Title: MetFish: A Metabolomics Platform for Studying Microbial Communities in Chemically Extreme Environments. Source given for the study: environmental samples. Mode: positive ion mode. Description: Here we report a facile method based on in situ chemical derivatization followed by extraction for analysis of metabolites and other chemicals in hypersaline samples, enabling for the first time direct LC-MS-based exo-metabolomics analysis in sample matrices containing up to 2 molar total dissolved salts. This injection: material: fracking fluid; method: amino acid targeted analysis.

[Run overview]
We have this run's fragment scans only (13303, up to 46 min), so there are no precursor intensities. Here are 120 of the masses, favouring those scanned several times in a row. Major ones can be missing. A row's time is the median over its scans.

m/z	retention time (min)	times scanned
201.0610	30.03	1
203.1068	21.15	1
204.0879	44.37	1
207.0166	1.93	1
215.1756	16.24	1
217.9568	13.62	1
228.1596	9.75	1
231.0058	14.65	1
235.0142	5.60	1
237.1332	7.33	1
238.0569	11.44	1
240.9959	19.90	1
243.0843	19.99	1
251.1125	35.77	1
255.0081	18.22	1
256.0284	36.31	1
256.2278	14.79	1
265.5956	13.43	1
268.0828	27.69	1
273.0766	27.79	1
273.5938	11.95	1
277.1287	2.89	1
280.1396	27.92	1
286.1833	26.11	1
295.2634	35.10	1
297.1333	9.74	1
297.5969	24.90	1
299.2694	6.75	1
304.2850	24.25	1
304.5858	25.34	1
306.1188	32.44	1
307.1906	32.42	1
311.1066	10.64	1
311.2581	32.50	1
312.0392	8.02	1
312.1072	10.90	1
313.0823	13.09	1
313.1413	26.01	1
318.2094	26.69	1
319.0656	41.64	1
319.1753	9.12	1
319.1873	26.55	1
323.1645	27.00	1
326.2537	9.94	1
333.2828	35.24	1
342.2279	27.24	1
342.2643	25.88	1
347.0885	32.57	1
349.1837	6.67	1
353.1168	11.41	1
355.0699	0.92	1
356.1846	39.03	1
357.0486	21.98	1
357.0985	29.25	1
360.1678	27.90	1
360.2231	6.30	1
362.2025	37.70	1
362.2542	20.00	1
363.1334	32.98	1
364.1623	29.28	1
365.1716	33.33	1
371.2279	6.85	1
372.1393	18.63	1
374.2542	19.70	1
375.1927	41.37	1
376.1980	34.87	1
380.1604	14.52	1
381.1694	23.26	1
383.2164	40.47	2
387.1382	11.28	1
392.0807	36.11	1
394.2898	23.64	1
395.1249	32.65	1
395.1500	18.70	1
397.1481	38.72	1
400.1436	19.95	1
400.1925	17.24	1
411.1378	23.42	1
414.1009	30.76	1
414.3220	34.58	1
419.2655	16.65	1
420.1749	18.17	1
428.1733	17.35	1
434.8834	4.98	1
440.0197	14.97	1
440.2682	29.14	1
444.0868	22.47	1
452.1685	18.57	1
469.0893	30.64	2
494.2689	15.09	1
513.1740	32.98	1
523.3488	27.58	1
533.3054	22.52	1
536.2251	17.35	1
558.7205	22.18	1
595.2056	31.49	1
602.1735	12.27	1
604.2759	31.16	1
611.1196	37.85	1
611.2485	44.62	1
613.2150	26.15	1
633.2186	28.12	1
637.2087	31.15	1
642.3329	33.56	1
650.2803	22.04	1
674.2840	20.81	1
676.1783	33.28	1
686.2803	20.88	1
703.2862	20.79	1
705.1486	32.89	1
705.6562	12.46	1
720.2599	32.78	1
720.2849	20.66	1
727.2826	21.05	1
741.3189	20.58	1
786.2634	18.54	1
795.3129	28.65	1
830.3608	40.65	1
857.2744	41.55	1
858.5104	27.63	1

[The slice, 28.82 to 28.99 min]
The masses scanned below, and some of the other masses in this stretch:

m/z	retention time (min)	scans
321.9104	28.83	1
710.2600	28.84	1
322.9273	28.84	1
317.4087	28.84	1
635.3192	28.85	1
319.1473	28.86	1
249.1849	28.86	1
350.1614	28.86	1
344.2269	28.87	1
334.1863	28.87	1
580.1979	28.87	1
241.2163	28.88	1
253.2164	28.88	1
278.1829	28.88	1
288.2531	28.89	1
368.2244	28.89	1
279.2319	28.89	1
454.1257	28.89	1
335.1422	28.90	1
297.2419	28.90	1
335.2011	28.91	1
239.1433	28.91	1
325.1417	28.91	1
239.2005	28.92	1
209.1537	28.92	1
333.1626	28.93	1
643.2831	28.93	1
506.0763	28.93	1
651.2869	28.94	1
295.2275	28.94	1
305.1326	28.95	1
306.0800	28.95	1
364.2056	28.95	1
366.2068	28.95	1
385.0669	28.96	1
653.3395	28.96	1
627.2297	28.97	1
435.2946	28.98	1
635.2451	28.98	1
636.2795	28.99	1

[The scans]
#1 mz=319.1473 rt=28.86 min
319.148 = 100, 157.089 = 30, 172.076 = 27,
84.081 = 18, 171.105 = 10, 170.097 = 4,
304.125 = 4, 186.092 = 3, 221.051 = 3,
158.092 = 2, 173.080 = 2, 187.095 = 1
Likely N,N-dimethyl-5-piperidin-1-ylsulfonylnaphthalen-1-amine, CN(C)c1cccc2c(S(=O)(=O)N3CCCCC3)cccc12 (C17H22N2O2S, [M+H]+). Confidence 0.74. Class: Naphthalenes.
Peak assignments:
- 319.148 = C17H23N2O2S+ precursor
- 304.125 = C16H20N2O2S+•
- 186.092 = C12H12NO+ (loss of C5H11NOS)
- 172.076 = C11H10NO+ (loss of C6H13NOS)
- 157.089 = C11H11N+•
- 84.081 = C5H10N+ tetrahydropyridinium (piperidine type)
Structure candidates for C17H22N2O2S [M+H]+, most likely first:
- 74% N,N-dimethyl-5-piperidin-1-ylsulfonylnaphthalen-1-amine, CN(C)c1cccc2c(S(=O)(=O)N3CCCCC3)cccc12
- 26% none of these

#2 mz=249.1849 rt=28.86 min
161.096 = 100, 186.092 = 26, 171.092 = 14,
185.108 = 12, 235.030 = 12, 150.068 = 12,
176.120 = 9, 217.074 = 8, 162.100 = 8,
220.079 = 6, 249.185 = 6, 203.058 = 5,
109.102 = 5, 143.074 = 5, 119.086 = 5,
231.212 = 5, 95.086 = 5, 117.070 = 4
C16H25O2+; most likely C16H24O2 as [M+H]+. No structure assigned. Confidence 0.85.
Peak assignments:
- 249.185 = C16H25O2+ precursor
- 161.096 = C11H13O+ (loss of C5H12O)
- 150.068 = C9H10O2+•
- 119.086 = C9H11+ (loss of C7H14O2)
- 117.070 = C9H9+ (loss of C7H16O2)
- 109.102 = C8H13+ (loss of C8H12O2)
- 95.086 = C7H11+ (loss of C9H14O2)

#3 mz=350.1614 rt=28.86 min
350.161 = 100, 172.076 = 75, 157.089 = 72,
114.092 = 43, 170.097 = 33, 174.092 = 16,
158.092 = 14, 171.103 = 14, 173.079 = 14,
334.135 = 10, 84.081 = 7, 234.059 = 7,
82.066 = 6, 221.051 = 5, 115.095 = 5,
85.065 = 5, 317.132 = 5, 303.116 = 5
Fragments with one fitting formula: 114.092 C6H12NO+, 85.065 C5H9O+, 84.081 C5H10N+, 82.066 C5H8N+. Ranked ion formulas (unconfirmed): C18H24NO6+ 0.17. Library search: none.

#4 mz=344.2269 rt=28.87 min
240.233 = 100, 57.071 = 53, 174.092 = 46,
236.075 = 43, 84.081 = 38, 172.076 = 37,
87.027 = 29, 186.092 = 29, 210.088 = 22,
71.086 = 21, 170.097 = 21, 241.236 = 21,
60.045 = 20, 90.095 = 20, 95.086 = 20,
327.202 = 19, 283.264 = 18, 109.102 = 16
Mass differences fit NH3 to 327.202. Ranked ion formulas (unconfirmed): C18H34NO3S+ 0.53. If right, neutral C18H33NO3S, [M+H]+. Assuming C18H34NO3S+: assigned product ions: 327.202 C18H31O3S+, 240.233 C15H30NO+, 109.102 C8H13+, 95.086 C7H11+, 87.027 C4H7S+, 84.081 C5H10N+, 71.086 C5H11+, 60.045 C2H6NO+, 57.071 C4H9+. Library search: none.

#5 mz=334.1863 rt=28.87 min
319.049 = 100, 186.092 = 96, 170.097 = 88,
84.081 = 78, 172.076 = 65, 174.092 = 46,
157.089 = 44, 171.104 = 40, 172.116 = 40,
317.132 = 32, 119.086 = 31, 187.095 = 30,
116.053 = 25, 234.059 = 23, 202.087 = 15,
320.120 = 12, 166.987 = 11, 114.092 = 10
Fragments with one fitting formula: 119.086 C9H11+, 114.092 C6H12NO+, 84.081 C5H10N+. Often a marker: 84.081 (lysine or pipecolate immonium); isomers are possible. No confident formula. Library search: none.

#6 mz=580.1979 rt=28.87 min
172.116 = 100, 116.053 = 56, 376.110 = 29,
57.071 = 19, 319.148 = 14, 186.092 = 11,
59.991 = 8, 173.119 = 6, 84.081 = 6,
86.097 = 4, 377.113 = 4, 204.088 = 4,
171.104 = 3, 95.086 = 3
Fragments with one fitting formula: 84.081 C5H10N+, 57.071 C4H9+. No confident formula. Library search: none.

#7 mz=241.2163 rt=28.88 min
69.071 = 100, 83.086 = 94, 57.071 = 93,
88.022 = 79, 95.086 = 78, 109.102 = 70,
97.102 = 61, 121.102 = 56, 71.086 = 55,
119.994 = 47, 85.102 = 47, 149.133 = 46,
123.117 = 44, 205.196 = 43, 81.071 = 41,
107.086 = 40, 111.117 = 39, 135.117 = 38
Composition C15H29O2+; not identified further. Confidence 1.00.
Peak assignments:
- 205.196 = C15H25+ (loss of 2 H2O)
- 123.117 = C9H15+ (loss of C6H14O2)
- 121.102 = C9H13+
- 111.117 = C8H15+ (loss of C7H14O2)
- 109.102 = C8H13+ (loss of C7H16O2)
- 107.086 = C8H11+
- 97.102 = C7H13+ (loss of C8H16O2)
- 95.086 = C7H11+ (loss of C8H18O2)
- 85.102 = C6H13+ (loss of C9H16O2)
- 83.086 = C6H11+ (loss of C9H18O2)
- 81.071 = C6H9+ (loss of C9H20O2)
- 71.086 = C5H11+ (loss of C10H18O2)
- 69.071 = C5H9+ (loss of C10H20O2)
- 57.071 = C4H9+ (loss of C11H20O2)

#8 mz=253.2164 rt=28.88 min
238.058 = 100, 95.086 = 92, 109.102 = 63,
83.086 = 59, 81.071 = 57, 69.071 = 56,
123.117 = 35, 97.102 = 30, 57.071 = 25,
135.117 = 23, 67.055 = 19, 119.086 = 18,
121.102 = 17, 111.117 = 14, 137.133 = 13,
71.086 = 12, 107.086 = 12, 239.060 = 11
Composition C16H29O2+; not identified further. Confidence 1.00.
Peak assignments:
- 137.133 = C10H17+ (loss of C6H12O2)
- 135.117 = C10H15+ (loss of C6H14O2)
- 123.117 = C9H15+ (loss of C7H14O2)
- 121.102 = C9H13+ (loss of C7H16O2)
- 119.086 = C9H11+
- 111.117 = C8H15+ (loss of C8H14O2)
- 109.102 = C8H13+ (loss of C8H16O2)
- 107.086 = C8H11+ (loss of C8H18O2)
- 97.102 = C7H13+ (loss of C9H16O2)
- 95.086 = C7H11+ (loss of C9H18O2)
- 83.086 = C6H11+ (loss of C10H18O2)
- 81.071 = C6H9+ (loss of C10H20O2)
- 71.086 = C5H11+ (loss of C11H18O2)
- 69.071 = C5H9+ (loss of C11H20O2)
- 67.055 = C5H7+ (loss of C11H22O2)
- 57.071 = C4H9+ (loss of C12H20O2)

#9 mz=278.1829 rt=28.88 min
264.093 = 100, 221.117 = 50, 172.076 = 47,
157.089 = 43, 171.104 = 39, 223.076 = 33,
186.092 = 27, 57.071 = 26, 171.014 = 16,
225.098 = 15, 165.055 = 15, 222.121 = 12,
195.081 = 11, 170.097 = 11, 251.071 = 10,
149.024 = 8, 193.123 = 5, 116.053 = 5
Tentative composition C17H25O3+. What was isolated is the M+1 isotope of that ion.

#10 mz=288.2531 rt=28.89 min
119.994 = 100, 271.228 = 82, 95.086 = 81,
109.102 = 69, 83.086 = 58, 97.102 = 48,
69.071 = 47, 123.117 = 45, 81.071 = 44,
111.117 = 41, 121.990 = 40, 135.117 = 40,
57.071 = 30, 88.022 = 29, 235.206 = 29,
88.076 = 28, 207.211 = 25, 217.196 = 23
Composition C16H34NO3+; not identified further. Confidence 0.98.
Peak assignments:
- 271.228 = C16H31O3+ (loss of NH3)
- 235.206 = C16H27O+ (loss of 2 H2O + NH3)
- 217.196 = C16H25+
- 207.211 = C15H27+
- 135.117 = C10H15+
- 123.117 = C9H15+
- 111.117 = C8H15+ (loss of C8H19NO3)
- 109.102 = C8H13+
- 97.102 = C7H13+ (loss of C9H21NO3)
- 95.086 = C7H11+
- 83.086 = C6H11+
- 81.071 = C6H9+
- 69.071 = C5H9+
- 57.071 = C4H9+

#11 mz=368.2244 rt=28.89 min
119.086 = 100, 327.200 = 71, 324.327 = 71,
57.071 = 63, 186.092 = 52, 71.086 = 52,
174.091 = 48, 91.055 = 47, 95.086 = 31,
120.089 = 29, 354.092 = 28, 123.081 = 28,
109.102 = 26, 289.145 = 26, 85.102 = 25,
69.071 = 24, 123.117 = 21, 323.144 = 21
Fragments with one fitting formula: 123.117 C9H15+, 123.081 C8H11O+, 119.086 C9H11+, 109.102 C8H13+, 95.086 C7H11+, 91.055 C7H7+, 85.102 C6H13+, 71.086 C5H11+, 69.071 C5H9+, 57.071 C4H9+. Often a marker: 91.055 (benzyl or tropylium); isomers are possible. No confident formula. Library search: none.

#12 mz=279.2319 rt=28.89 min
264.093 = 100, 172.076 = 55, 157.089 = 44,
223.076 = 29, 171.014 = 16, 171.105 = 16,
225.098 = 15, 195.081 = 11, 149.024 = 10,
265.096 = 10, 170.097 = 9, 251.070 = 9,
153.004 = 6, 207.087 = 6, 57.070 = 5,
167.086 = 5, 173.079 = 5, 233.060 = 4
Composition C18H31O2+; not identified further. This ion alone may not settle the call.

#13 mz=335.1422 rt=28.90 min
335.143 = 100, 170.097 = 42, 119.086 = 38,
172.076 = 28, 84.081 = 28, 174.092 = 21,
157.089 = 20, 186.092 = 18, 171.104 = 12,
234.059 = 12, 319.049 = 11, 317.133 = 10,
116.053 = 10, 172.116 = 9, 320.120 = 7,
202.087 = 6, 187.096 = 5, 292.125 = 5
Tentatively 1-[5-(dimethylamino)naphthalen-1-yl]sulfonylpiperidin-3-ol, CN(C)c1cccc2c(S(=O)(=O)N3CCCC(O)C3)cccc12 or a related isomer (C17H22N2O3S, [M+H]+). Confidence 0.52. Class: Naphthalenes.
Peak assignments:
- 335.143 = C17H23N2O3S+ precursor
- 320.120 = C16H20N2O3S+•
- 317.133 = C17H21N2O2S+ (loss of H2O)
- 292.125 = C15H20N2O2S+•
- 234.059 = C12H12NO2S+ (loss of C5H11NO)
- 202.087 = C12H12NO2+ (loss of C5H11NOS)
- 186.092 = C12H12NO+ (loss of C5H11NO2S)
- 172.116 = C9H18NS+ (loss of C8H5NO3)
- 172.076 = C11H10NO+ (loss of C6H13NO2S)
- 157.089 = C11H11N+•
- 119.086 = C9H11+
- 116.053 = C5H10NS+
- 84.081 = C5H10N+
Structure candidates for C17H22N2O3S [M+H]+, most likely first:
- 41% 1-[5-(dimethylamino)naphthalen-1-yl]sulfonylpiperidin-3-ol, CN(C)c1cccc2c(S(=O)(=O)N3CCCC(O)C3)cccc12
- 17% 1-[5-(dimethylamino)naphthalen-1-yl]sulfonylpiperidin-4-ol, CN(C)c1cccc2c(S(=O)(=O)N3CCC(O)CC3)cccc12
- 4% CN(C)c1cccc2c(S(=O)(=O)N3CCCC3CO)cccc12
- 38% none of these

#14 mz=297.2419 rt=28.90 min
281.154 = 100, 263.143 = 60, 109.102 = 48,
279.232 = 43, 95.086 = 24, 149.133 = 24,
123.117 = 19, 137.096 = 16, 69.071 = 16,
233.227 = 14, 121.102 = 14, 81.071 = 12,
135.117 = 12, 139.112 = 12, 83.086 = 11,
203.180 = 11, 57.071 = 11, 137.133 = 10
C18H33O3+; most likely C18H32O3 as [M+H]+. No structure assigned. Confidence 0.82.
Peak assignments:
- 279.232 = C18H31O2+ (loss of H2O)
- 233.227 = C17H29+ (loss of CH2O2 + H2O)
- 203.180 = C15H23+
- 149.133 = C11H17+ (loss of C7H16O3)
- 139.112 = C9H15O+ (loss of C9H18O2)
- 137.133 = C10H17+ (loss of C8H16O3)
- 137.096 = C9H13O+ (loss of C9H20O2)
- 135.117 = C10H15+ (loss of C8H18O3)
- 123.117 = C9H15+ (loss of C9H18O3)
- 121.102 = C9H13+ (loss of C9H20O3)
- 109.102 = C8H13+ (loss of C10H20O3)
- 95.086 = C7H11+
- 83.086 = C6H11+
- 81.071 = C6H9+
- 69.071 = C5H9+
- 57.071 = C4H9+

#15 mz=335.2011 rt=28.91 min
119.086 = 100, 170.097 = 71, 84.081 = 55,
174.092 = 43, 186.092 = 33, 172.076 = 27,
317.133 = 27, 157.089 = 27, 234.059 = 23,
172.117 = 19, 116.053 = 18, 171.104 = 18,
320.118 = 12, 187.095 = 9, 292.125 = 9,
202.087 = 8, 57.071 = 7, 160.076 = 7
Fragments with one fitting formula: 119.086 C9H11+, 84.081 C5H10N+, 57.071 C4H9+. Often a marker: 84.081 (lysine or pipecolate immonium); isomers are possible. No confident formula. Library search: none.

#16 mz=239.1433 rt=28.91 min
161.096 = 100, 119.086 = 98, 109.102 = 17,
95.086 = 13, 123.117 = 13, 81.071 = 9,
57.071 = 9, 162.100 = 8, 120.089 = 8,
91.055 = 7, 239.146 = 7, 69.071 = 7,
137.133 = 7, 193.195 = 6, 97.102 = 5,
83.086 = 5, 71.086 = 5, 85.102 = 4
C17H19O+; most likely C17H18O as [M+H]+. No structure assigned. Confidence 0.74.
Peak assignments:
- 239.146 = C17H19O+ precursor
- 161.096 = C11H13O+ (loss of C6H6)
- 123.117 = C9H15+ (loss of C8H4O)
- 119.086 = C9H11+ (loss of C8H8O)
- 109.102 = C8H13+ (loss of C9H6O)
- 97.102 = C7H13+ (loss of C10H6O)
- 95.086 = C7H11+ (loss of C10H8O)
- 91.055 = C7H7+ (loss of C10H12O)
- 83.086 = C6H11+ (loss of C11H8O)
- 81.071 = C6H9+ (loss of C11H10O)
- 71.086 = C5H11+ (loss of C12H8O)
- 69.071 = C5H9+ (loss of C12H10O)
- 57.071 = C4H9+ (loss of C13H10O)

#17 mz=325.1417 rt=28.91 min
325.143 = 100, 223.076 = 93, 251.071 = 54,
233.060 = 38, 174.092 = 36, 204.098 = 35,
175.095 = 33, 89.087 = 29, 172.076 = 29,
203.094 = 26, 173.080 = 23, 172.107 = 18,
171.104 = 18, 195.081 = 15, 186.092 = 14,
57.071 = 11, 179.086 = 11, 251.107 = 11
Probably not a sample metabolite as such: calcium adduct ion, CaC11H27NO7+. Confidence 0.50.

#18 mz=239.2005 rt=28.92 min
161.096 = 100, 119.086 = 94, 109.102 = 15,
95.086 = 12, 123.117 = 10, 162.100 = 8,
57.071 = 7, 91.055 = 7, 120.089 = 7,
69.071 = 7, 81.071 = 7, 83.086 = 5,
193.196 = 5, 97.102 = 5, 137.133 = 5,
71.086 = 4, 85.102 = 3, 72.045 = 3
C15H27O2+; most likely C15H26O2 as [M+H]+. No structure assigned. Confidence 0.90.
Peak assignments:
- 193.196 = C14H25+ (loss of CH2O2)
- 137.133 = C10H17+ (loss of C5H10O2)
- 123.117 = C9H15+ (loss of C6H12O2)
- 119.086 = C9H11+
- 109.102 = C8H13+ (loss of C7H14O2)
- 97.102 = C7H13+ (loss of C8H14O2)
- 95.086 = C7H11+ (loss of C8H16O2)
- 91.055 = C7H7+
- 83.086 = C6H11+ (loss of C9H16O2)
- 81.071 = C6H9+ (loss of C9H18O2)
- 69.071 = C5H9+ (loss of C10H18O2)
- 57.071 = C4H9+ (loss of C11H18O2)

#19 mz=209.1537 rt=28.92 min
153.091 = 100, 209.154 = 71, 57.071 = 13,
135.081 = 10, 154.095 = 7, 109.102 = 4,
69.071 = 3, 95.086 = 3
Composition C13H21O2+; not identified further. Confidence 1.00.
Peak assignments:
- 209.154 = C13H21O2+ precursor
- 153.091 = C9H13O2+ (loss of C4H8)
- 135.081 = C9H11O+ (loss of C4H10O)
- 109.102 = C8H13+ (loss of C5H8O2)
- 57.071 = C4H9+ (loss of C9H12O2)

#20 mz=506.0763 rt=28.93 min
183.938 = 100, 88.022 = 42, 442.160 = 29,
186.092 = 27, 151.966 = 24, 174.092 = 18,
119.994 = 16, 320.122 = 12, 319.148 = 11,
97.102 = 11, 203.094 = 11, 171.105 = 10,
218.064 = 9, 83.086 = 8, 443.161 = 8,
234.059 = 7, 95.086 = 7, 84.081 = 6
Fragments with one fitting formula: 97.102 C7H13+, 95.086 C7H11+, 84.081 C5H10N+, 83.086 C6H11+. No confident formula. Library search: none.

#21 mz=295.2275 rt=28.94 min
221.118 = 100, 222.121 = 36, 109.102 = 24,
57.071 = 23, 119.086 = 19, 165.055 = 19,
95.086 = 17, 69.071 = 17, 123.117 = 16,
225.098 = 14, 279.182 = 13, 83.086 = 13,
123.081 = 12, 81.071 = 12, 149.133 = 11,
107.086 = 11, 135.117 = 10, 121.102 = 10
Composition C18H31O3+; not identified further. Confidence 0.99.
Peak assignments:
- 149.133 = C11H17+ (loss of C7H14O3)
- 135.117 = C10H15+ (loss of C8H16O3)
- 123.117 = C9H15+ (loss of C9H16O3)
- 123.081 = C8H11O+ (loss of C10H20O2)
- 121.102 = C9H13+ (loss of C9H18O3)
- 119.086 = C9H11+ (loss of C9H20O3)
- 109.102 = C8H13+ (loss of C10H18O3)
- 107.086 = C8H11+ (loss of C10H20O3)
- 95.086 = C7H11+
- 83.086 = C6H11+
- 81.071 = C6H9+
- 69.071 = C5H9+
- 57.071 = C4H9+

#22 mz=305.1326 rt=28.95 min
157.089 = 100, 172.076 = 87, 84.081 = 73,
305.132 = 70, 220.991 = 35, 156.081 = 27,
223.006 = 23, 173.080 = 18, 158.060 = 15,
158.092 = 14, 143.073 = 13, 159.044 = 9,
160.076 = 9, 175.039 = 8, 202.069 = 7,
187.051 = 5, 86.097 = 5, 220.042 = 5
C16H21N2O2S+; most likely C16H20N2O2S as [M+H]+. No structure assigned. Confidence 0.97.
Peak assignments:
- 305.132 = C16H21N2O2S+ precursor
- 202.069 = C12H12NS+ (loss of C4H9NO2)
- 187.051 = C10H7N2O2+ (loss of C6H14S)
- 172.076 = C11H10NO+ (loss of C5H11NOS)
- 160.076 = C10H10NO+ (loss of C6H11NOS)
- 159.044 = C10H7O2+ (loss of C6H14N2S)
- 158.060 = C10H8NO+ (loss of C6H13NOS)
- 157.089 = C11H11N+•
- 156.081 = C11H10N+ (loss of C5H11NO2S)
- 143.073 = C10H9N+•
- 86.097 = C5H12N+
- 84.081 = C5H10N+

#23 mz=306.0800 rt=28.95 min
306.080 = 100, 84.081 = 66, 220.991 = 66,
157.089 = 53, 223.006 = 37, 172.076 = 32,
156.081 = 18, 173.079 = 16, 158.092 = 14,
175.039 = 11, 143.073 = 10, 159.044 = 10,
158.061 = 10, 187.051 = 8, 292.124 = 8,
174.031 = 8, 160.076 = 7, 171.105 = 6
Ranked ion formulas (unconfirmed): C15H16NO4S+ 0.71. If right, neutral C15H15NO4S, [M+H]+. Assuming C15H16NO4S+: fragment formulas: 223.006 C10H7O4S+, 175.039 C10H7O3+, 172.076 C11H10NO+, 160.076 C10H10NO+, 159.044 C10H7O2+, 158.061 C10H8NO+, 156.081 C11H10N+, 84.081 C5H10N+. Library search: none.

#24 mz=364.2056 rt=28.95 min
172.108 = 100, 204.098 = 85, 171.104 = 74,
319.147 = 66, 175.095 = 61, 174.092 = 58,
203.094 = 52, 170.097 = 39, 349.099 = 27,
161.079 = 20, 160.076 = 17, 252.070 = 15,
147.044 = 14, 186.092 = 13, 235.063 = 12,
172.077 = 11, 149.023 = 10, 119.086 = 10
Fragments with one fitting formula: 119.086 C9H11+. No confident formula. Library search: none.

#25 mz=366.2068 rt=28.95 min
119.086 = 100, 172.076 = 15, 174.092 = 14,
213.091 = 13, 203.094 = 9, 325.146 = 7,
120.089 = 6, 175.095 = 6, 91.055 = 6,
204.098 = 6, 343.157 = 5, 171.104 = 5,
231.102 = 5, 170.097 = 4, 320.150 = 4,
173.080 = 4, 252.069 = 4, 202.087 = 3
Tentative composition C23H28NO3+. Confidence 0.58.
Peak assignments:
- 231.102 = C14H15O3+ (loss of C9H13N)
- 213.091 = C14H13O2+ (loss of C9H15NO)
- 172.076 = C11H10NO+ (loss of C12H18O2)
- 119.086 = C9H11+
- 91.055 = C7H7+

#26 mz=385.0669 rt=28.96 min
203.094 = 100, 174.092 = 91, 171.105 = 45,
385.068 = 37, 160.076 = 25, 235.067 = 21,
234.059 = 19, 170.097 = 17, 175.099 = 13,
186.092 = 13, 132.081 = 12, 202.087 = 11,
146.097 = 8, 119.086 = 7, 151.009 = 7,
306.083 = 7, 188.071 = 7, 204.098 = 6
Fragments with one fitting formula: 146.097 C10H12N+, 132.081 C9H10N+, 119.086 C9H11+. No confident formula. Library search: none.

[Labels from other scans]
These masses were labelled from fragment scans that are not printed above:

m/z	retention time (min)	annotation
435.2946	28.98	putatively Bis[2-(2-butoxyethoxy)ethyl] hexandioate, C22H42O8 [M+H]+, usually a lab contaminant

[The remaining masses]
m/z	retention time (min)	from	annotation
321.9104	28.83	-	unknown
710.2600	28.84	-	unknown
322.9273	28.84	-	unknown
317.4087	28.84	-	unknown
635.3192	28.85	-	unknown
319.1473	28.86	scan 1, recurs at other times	likely N,N-dimethyl-5-piperidin-1-ylsulfonylnaphthalen-1-amine, C17H22N2O2S [M+H]+ (perhaps background, or a peak's tail)
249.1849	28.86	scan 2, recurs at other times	probably C16H24O2 [M+H]+ (perhaps background, or a peak's tail)
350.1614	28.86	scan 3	unknown
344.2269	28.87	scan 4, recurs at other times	unknown (perhaps background, or a peak's tail)
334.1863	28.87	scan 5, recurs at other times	unknown (perhaps background, or a peak's tail)
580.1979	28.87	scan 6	unknown
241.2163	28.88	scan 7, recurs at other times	C15H29O2+ (perhaps background, or a peak's tail)
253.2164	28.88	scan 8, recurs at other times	C16H29O2+ (perhaps background, or a peak's tail)
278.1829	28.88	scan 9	perhaps an isotope peak of C17H25O3+
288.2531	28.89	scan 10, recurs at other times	C16H34NO3+ (perhaps background, or a peak's tail)
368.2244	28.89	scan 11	unknown
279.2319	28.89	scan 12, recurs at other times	probably C18H31O2+ (perhaps background, or a peak's tail)
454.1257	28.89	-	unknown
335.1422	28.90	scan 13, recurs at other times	tentatively 1-[5-(dimethylamino)naphthalen-1-yl]sulfonylpiperidin-3-ol or an isomer, C17H22N2O3S [M+H]+ (perhaps background, or a peak's tail)
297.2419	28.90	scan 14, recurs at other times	probably C18H32O3 [M+H]+ (perhaps background, or a peak's tail)
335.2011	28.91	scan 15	unknown
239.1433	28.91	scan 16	probably C17H18O [M+H]+
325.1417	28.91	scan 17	probably a calcium adduct ion
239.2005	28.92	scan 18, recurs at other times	probably C15H26O2 [M+H]+ (perhaps background, or a peak's tail)
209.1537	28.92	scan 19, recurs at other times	C13H21O2+ (perhaps background, or a peak's tail)
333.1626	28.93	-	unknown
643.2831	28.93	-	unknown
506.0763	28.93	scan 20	unknown
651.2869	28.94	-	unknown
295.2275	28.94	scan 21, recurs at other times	C18H31O3+ (perhaps background, or a peak's tail)
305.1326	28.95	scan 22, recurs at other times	probably C16H20N2O2S [M+H]+ (perhaps background, or a peak's tail)
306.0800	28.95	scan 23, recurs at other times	unknown (perhaps background, or a peak's tail)
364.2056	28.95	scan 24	unknown
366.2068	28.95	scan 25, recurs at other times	tentatively C23H28NO3+ (perhaps background, or a peak's tail)
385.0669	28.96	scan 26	unknown
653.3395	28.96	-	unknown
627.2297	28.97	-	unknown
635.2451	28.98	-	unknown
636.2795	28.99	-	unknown